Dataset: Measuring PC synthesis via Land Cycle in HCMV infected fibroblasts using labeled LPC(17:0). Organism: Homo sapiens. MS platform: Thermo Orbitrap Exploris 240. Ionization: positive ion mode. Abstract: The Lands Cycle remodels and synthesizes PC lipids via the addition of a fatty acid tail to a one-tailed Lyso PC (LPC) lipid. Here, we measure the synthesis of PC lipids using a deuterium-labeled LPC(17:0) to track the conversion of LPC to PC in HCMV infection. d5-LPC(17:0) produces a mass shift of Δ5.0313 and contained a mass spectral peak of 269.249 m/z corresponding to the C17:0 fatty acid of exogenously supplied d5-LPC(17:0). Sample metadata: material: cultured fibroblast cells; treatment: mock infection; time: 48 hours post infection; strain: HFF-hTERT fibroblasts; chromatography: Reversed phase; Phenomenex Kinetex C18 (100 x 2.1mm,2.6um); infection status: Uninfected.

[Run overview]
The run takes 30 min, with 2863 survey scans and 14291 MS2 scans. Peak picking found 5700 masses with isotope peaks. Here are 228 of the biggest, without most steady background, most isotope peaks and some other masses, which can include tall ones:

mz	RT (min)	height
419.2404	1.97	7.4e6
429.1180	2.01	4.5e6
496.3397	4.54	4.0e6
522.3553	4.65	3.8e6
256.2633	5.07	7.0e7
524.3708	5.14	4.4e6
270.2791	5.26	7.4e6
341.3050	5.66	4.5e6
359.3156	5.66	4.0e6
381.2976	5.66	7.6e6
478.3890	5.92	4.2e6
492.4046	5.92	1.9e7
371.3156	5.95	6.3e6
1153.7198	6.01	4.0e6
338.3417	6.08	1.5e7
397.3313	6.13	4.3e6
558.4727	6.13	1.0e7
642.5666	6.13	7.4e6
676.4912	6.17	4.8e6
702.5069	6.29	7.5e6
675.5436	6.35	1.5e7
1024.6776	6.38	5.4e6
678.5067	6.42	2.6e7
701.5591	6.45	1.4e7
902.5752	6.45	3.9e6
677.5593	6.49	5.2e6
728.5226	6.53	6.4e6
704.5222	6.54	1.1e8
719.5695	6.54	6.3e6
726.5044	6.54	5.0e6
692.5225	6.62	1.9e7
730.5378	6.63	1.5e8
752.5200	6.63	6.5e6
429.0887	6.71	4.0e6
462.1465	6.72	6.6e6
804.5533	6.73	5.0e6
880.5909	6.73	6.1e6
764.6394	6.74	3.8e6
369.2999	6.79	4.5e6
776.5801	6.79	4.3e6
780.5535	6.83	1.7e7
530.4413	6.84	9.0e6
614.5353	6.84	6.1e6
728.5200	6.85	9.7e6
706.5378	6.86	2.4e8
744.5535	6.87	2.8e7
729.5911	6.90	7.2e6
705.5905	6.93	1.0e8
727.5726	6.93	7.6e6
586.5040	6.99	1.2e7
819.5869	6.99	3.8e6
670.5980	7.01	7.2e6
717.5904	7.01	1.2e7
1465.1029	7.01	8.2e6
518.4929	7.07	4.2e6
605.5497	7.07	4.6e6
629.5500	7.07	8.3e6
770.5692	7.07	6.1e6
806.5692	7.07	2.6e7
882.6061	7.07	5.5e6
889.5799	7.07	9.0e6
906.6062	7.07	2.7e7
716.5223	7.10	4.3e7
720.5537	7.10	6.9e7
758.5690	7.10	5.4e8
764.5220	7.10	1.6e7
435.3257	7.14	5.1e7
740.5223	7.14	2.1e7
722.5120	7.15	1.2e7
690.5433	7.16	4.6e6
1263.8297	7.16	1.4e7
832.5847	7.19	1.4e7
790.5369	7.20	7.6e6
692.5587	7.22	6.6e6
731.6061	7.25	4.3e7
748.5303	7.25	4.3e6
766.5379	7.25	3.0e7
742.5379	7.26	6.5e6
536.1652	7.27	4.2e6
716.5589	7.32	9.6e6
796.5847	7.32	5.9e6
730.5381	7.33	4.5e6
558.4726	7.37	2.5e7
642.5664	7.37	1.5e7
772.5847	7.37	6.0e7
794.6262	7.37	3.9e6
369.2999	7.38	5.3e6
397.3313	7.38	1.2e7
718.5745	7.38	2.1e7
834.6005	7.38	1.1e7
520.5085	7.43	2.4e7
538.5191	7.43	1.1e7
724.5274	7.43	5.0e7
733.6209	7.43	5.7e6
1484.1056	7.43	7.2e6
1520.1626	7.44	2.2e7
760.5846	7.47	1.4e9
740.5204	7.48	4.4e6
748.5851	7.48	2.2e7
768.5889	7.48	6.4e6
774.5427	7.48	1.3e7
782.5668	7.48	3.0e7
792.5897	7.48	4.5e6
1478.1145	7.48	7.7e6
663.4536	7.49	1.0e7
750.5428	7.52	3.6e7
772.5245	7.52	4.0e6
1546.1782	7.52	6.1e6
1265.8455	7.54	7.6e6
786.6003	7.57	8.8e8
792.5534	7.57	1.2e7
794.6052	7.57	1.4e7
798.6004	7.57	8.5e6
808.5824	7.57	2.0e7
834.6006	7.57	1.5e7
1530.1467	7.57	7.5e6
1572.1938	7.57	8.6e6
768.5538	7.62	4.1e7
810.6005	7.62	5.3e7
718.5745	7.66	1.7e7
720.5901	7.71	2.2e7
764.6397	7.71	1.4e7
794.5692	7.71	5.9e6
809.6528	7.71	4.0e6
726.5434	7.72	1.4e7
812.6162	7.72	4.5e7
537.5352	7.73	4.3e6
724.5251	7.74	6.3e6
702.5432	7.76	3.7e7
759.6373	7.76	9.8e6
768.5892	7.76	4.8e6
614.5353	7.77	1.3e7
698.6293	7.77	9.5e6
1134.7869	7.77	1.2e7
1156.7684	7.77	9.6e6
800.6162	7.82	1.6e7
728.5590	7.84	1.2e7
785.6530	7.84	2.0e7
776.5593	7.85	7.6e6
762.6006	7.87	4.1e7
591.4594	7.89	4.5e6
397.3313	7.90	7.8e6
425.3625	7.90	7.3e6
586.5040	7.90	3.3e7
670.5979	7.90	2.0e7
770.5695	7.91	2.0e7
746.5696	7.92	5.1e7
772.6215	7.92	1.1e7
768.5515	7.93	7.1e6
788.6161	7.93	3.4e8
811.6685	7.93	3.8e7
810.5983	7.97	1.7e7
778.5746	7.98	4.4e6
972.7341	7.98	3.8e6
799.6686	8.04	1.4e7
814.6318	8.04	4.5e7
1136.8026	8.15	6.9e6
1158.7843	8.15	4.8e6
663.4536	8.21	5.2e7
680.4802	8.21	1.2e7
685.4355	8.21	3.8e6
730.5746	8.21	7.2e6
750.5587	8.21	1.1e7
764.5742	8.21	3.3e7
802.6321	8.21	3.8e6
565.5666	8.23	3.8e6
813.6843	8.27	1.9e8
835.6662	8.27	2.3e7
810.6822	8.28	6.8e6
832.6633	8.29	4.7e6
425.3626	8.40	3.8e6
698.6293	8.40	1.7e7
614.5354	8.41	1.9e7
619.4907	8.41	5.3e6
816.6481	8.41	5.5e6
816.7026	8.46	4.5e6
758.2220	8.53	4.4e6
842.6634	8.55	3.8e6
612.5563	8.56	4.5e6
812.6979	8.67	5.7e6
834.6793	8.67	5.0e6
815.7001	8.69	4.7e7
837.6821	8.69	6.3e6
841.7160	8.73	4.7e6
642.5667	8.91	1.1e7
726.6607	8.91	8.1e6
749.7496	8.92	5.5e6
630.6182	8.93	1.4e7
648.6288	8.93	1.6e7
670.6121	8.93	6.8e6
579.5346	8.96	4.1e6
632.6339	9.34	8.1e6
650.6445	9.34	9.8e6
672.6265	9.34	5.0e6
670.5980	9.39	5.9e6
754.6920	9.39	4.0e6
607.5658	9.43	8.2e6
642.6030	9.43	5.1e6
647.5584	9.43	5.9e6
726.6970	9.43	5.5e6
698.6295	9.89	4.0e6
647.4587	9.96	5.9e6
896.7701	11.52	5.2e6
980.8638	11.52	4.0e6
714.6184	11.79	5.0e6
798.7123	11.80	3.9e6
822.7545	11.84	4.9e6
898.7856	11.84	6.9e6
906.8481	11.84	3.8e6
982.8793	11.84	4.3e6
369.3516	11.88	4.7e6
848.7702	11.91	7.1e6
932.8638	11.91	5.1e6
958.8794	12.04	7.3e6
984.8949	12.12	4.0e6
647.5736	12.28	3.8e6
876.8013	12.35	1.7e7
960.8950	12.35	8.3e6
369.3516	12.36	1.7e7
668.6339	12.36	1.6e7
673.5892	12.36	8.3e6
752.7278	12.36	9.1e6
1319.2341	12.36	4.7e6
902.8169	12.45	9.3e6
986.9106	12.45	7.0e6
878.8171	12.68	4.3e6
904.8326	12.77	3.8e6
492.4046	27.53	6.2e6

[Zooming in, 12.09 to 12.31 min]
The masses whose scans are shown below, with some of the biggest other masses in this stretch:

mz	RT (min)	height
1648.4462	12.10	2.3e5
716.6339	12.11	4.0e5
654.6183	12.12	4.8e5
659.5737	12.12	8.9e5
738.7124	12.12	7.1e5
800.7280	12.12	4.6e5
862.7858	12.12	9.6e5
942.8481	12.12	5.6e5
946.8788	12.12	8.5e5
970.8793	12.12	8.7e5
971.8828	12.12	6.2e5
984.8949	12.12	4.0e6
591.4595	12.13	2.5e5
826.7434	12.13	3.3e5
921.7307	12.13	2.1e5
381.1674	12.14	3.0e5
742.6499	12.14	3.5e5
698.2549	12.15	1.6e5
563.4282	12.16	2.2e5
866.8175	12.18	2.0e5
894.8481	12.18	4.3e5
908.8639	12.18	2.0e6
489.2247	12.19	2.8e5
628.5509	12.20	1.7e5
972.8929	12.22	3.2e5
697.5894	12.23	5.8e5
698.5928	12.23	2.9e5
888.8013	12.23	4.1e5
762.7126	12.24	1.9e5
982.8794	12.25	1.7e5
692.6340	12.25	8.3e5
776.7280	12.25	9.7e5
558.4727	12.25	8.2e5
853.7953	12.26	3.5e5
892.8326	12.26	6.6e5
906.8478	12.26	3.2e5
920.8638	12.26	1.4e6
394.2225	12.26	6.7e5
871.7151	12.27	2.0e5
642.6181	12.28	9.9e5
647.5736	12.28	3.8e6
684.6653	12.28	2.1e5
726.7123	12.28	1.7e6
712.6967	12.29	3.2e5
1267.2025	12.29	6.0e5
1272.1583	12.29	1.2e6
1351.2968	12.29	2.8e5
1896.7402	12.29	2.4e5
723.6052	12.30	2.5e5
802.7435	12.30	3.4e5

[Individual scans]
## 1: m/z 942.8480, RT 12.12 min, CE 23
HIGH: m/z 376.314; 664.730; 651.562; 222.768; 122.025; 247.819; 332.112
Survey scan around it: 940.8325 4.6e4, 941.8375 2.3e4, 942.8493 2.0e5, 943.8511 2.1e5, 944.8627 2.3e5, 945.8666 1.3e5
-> Ion formula probably C60H112NO6+.

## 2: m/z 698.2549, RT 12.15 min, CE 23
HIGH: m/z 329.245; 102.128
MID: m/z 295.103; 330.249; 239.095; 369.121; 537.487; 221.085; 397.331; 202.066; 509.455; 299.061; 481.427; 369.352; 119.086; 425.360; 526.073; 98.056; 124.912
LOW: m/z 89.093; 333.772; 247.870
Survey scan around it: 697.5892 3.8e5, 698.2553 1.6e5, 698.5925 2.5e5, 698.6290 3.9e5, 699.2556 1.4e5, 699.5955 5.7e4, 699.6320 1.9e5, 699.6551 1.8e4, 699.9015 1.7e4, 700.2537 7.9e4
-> Unknown. The spectrum may be mixed.

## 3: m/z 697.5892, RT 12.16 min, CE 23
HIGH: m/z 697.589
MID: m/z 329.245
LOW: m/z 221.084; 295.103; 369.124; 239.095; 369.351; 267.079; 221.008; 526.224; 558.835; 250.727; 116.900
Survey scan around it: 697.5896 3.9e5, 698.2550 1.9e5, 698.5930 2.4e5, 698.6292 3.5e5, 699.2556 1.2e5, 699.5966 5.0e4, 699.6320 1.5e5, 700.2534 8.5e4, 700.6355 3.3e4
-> Ion formula probably C47H78NaO2+. (p = 0.60). Class: Steroids and steroid derivatives.
Annotated peaks:
  697.589 = C47H78NaO2+ precursor
  369.351 = C27H45+
  329.245 = C20H34NaO2+

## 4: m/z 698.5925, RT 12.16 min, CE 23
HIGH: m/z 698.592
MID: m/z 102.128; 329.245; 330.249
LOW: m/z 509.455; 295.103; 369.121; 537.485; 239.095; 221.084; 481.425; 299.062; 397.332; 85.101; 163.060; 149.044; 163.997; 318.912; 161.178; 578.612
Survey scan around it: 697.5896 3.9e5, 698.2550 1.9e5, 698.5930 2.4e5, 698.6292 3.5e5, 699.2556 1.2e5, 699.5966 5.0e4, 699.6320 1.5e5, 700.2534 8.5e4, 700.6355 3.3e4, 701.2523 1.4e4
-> Ion formula C47H78NaO2+; adduct and structure open. What was isolated is the M+1 isotope of that ion. The spectrum may be mixed.

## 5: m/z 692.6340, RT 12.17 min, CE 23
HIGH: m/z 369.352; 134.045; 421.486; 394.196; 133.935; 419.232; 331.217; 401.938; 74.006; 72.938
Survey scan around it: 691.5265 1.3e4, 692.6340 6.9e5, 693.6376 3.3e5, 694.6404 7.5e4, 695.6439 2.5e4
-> [M+NH4]+ of CE 20:3, C47H78O2 (rule-based lipid annotation).
Annotated peaks:
  369.352 = C27H45+

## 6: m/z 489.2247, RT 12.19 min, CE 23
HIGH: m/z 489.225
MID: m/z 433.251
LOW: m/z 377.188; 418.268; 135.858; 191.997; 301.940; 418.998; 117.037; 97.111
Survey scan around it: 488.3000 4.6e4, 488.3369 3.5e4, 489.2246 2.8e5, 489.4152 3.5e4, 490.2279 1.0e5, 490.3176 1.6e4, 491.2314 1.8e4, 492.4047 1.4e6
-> No annotation.

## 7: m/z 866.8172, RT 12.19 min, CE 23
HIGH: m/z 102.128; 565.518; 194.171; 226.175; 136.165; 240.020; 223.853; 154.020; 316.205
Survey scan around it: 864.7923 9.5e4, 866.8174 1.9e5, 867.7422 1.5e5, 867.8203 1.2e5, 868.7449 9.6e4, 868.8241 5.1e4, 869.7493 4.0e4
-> Ion formula C54H108NO6+; adduct and structure open.

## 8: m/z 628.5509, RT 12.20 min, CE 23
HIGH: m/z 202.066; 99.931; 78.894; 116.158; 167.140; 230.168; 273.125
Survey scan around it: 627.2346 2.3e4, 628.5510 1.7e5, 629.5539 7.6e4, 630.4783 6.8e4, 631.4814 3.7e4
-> Ion formula probably C37H74NO6+. A better scan would help confirm this. Some main peaks are unassigned, so the spectrum may be mixed.

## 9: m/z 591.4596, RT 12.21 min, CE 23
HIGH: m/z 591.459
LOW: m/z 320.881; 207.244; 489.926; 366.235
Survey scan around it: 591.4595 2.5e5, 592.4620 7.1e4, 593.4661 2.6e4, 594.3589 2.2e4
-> Ion formula C34H64NaO6+; adduct and structure open. This ion alone may not settle the call.

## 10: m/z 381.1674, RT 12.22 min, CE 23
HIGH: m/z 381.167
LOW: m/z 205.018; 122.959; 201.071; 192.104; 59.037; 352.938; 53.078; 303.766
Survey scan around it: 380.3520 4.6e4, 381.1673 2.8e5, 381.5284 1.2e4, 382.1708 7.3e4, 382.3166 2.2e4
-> Ion formula probably C21H26NaO5+. This ion alone may not settle the call.

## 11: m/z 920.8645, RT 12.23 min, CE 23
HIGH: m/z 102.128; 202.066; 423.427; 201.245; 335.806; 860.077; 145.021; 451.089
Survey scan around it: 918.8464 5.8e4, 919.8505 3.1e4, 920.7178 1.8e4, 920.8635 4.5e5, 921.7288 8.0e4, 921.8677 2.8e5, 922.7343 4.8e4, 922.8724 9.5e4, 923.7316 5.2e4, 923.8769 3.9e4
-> Ion formula C58H114NO6+; adduct and structure open. Some main peaks are unassigned, so the spectrum may be mixed.

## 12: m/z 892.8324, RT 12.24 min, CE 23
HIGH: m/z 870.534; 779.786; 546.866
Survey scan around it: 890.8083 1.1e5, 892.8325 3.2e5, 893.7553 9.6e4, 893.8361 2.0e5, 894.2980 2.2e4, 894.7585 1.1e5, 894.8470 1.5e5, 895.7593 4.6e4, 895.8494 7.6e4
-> Ion formula probably C56H110NO6+.

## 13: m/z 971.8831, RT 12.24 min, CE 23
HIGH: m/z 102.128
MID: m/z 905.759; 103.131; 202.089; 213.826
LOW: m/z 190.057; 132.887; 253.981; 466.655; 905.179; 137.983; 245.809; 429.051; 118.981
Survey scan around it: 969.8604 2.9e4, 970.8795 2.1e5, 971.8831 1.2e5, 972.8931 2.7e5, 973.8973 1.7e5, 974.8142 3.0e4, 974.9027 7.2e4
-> Ion formula probably C62H116NO6+. What was isolated is the M+1 isotope of that ion. (p = 0.89)

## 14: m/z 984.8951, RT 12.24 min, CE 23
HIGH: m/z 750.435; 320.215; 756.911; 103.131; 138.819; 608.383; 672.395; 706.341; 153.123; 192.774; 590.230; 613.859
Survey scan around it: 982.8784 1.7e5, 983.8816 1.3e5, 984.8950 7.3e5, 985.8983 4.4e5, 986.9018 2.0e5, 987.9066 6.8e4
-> Ion formula probably C63H118NO6+. Some main peaks are unassigned, so the spectrum may be mixed.

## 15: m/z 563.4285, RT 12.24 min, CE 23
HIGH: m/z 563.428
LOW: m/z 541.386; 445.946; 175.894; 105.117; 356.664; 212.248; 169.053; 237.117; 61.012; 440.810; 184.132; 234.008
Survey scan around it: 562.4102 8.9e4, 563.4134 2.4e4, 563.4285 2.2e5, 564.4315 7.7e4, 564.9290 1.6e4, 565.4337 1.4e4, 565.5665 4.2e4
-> Ion formula C32H60NaO6+; adduct and structure open. This ion alone may not settle the call.

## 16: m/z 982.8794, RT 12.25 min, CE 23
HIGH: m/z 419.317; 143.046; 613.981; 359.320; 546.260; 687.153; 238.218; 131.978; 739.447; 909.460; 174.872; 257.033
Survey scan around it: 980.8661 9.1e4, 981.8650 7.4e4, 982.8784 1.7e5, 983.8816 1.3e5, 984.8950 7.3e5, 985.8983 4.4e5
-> Ion formula probably C63H116NO6+. Some main peaks are unassigned, so the spectrum may be mixed.

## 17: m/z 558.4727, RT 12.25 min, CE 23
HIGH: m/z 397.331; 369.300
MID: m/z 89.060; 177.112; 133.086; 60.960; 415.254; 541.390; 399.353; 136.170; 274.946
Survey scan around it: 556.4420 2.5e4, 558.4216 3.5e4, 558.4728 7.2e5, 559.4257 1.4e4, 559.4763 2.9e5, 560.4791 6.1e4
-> Ion formula probably C32H64NO6+.
Annotated peaks:
  397.331 = C24H45O4+ (C8H19NO2 lost)
  369.300 = C22H41O4+ (C10H23NO2 lost)

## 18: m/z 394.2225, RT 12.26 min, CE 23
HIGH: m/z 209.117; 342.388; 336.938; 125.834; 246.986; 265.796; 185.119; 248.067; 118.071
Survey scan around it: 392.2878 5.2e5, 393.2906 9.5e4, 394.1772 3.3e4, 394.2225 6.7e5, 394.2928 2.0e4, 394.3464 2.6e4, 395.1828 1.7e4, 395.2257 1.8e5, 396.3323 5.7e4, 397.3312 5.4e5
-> Ion formula probably C21H32NO6+.

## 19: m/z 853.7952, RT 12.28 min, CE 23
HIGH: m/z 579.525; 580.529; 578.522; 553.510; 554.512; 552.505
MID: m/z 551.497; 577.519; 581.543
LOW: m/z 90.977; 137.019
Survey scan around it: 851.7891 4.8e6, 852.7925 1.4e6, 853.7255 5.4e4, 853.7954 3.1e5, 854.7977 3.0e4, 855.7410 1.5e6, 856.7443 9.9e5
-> Ion formula probably C52H105N2O6+. This ion alone may not settle the call.

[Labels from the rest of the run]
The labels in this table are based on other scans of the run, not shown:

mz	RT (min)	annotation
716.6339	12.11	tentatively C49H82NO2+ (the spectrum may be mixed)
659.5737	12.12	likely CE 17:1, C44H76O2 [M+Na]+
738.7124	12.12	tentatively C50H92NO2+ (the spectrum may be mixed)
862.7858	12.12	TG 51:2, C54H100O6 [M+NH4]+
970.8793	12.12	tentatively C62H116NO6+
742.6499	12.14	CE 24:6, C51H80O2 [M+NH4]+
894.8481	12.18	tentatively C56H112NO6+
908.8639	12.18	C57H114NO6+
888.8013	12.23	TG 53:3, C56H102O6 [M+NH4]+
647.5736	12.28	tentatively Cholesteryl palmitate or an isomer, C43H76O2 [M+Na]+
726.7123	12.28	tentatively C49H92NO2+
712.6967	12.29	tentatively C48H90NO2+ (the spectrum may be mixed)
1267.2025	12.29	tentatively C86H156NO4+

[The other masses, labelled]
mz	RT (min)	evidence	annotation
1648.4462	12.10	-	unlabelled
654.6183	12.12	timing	probably [M+NH4]+ of the molecule that gives 659.5737 (likely CE 17:1)
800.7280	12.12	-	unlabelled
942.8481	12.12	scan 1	tentatively C60H112NO6+
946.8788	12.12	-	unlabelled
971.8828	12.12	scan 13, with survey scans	probably an isotope peak of 970.8793
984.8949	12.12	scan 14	tentatively C63H118NO6+ (the spectrum may be mixed)
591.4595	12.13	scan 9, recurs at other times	probably C34H64NaO6+ (perhaps background, or a peak's tail)
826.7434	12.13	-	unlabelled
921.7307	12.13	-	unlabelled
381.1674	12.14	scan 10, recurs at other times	tentatively C21H26NaO5+ (perhaps background, or a peak's tail)
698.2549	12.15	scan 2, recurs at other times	unlabelled (perhaps background, or a peak's tail)
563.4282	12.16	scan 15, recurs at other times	probably C32H60NaO6+ (perhaps background, or a peak's tail)
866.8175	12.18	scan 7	probably C54H108NO6+
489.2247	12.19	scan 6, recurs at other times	unlabelled (perhaps background, or a peak's tail)
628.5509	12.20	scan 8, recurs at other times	tentatively C37H74NO6+ (the spectrum may be mixed) (perhaps background, or a peak's tail)
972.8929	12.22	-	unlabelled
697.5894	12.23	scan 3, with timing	probably [M+Na]+ of the molecule that gives 692.6340 (CE 20:3)
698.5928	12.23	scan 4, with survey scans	probably an isotope peak of 697.5894
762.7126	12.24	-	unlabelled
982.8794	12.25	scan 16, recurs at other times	tentatively C63H116NO6+ (the spectrum may be mixed) (perhaps background, or a peak's tail)
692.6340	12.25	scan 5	CE 20:3, C47H78O2 [M+NH4]+
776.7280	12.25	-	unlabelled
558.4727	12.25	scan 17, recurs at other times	tentatively C32H64NO6+ (perhaps background, or a peak's tail)
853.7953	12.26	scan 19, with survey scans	probably an isotope peak of 850.7858, and not the ion that its scan alone suggests
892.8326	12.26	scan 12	tentatively C56H110NO6+
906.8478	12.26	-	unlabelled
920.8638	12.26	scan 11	probably C58H114NO6+ (the spectrum may be mixed)
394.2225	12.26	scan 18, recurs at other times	tentatively C21H32NO6+ (perhaps background, or a peak's tail)
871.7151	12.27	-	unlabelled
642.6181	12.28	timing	probably [M+NH4]+ of the molecule that gives 647.5736 (tentatively Cholesteryl palmitate or an isomer)
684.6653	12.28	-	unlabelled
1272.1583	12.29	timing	probably [2M+Na]+ of the molecule that gives 647.5736 (tentatively Cholesteryl palmitate or an isomer)
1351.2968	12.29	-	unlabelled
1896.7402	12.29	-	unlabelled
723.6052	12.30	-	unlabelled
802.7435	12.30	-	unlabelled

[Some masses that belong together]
- At 12.12 min, 2 masses probably come from one molecule, likely CE 17:1 (C44H76O2): 659.5737 [M+Na]+ and 654.6183 [M+NH4]+.
- At 12.25 min, 2 masses probably come from one molecule, CE 20:3 (C47H78O2): 692.6340 [M+NH4]+ and 697.5894 [M+Na]+.
- At 12.28 min, 3 masses probably come from one molecule, tentatively Cholesteryl palmitate or an isomer (C43H76O2): 647.5736 [M+Na]+, 642.6181 [M+NH4]+ and 1272.1583 [2M+Na]+.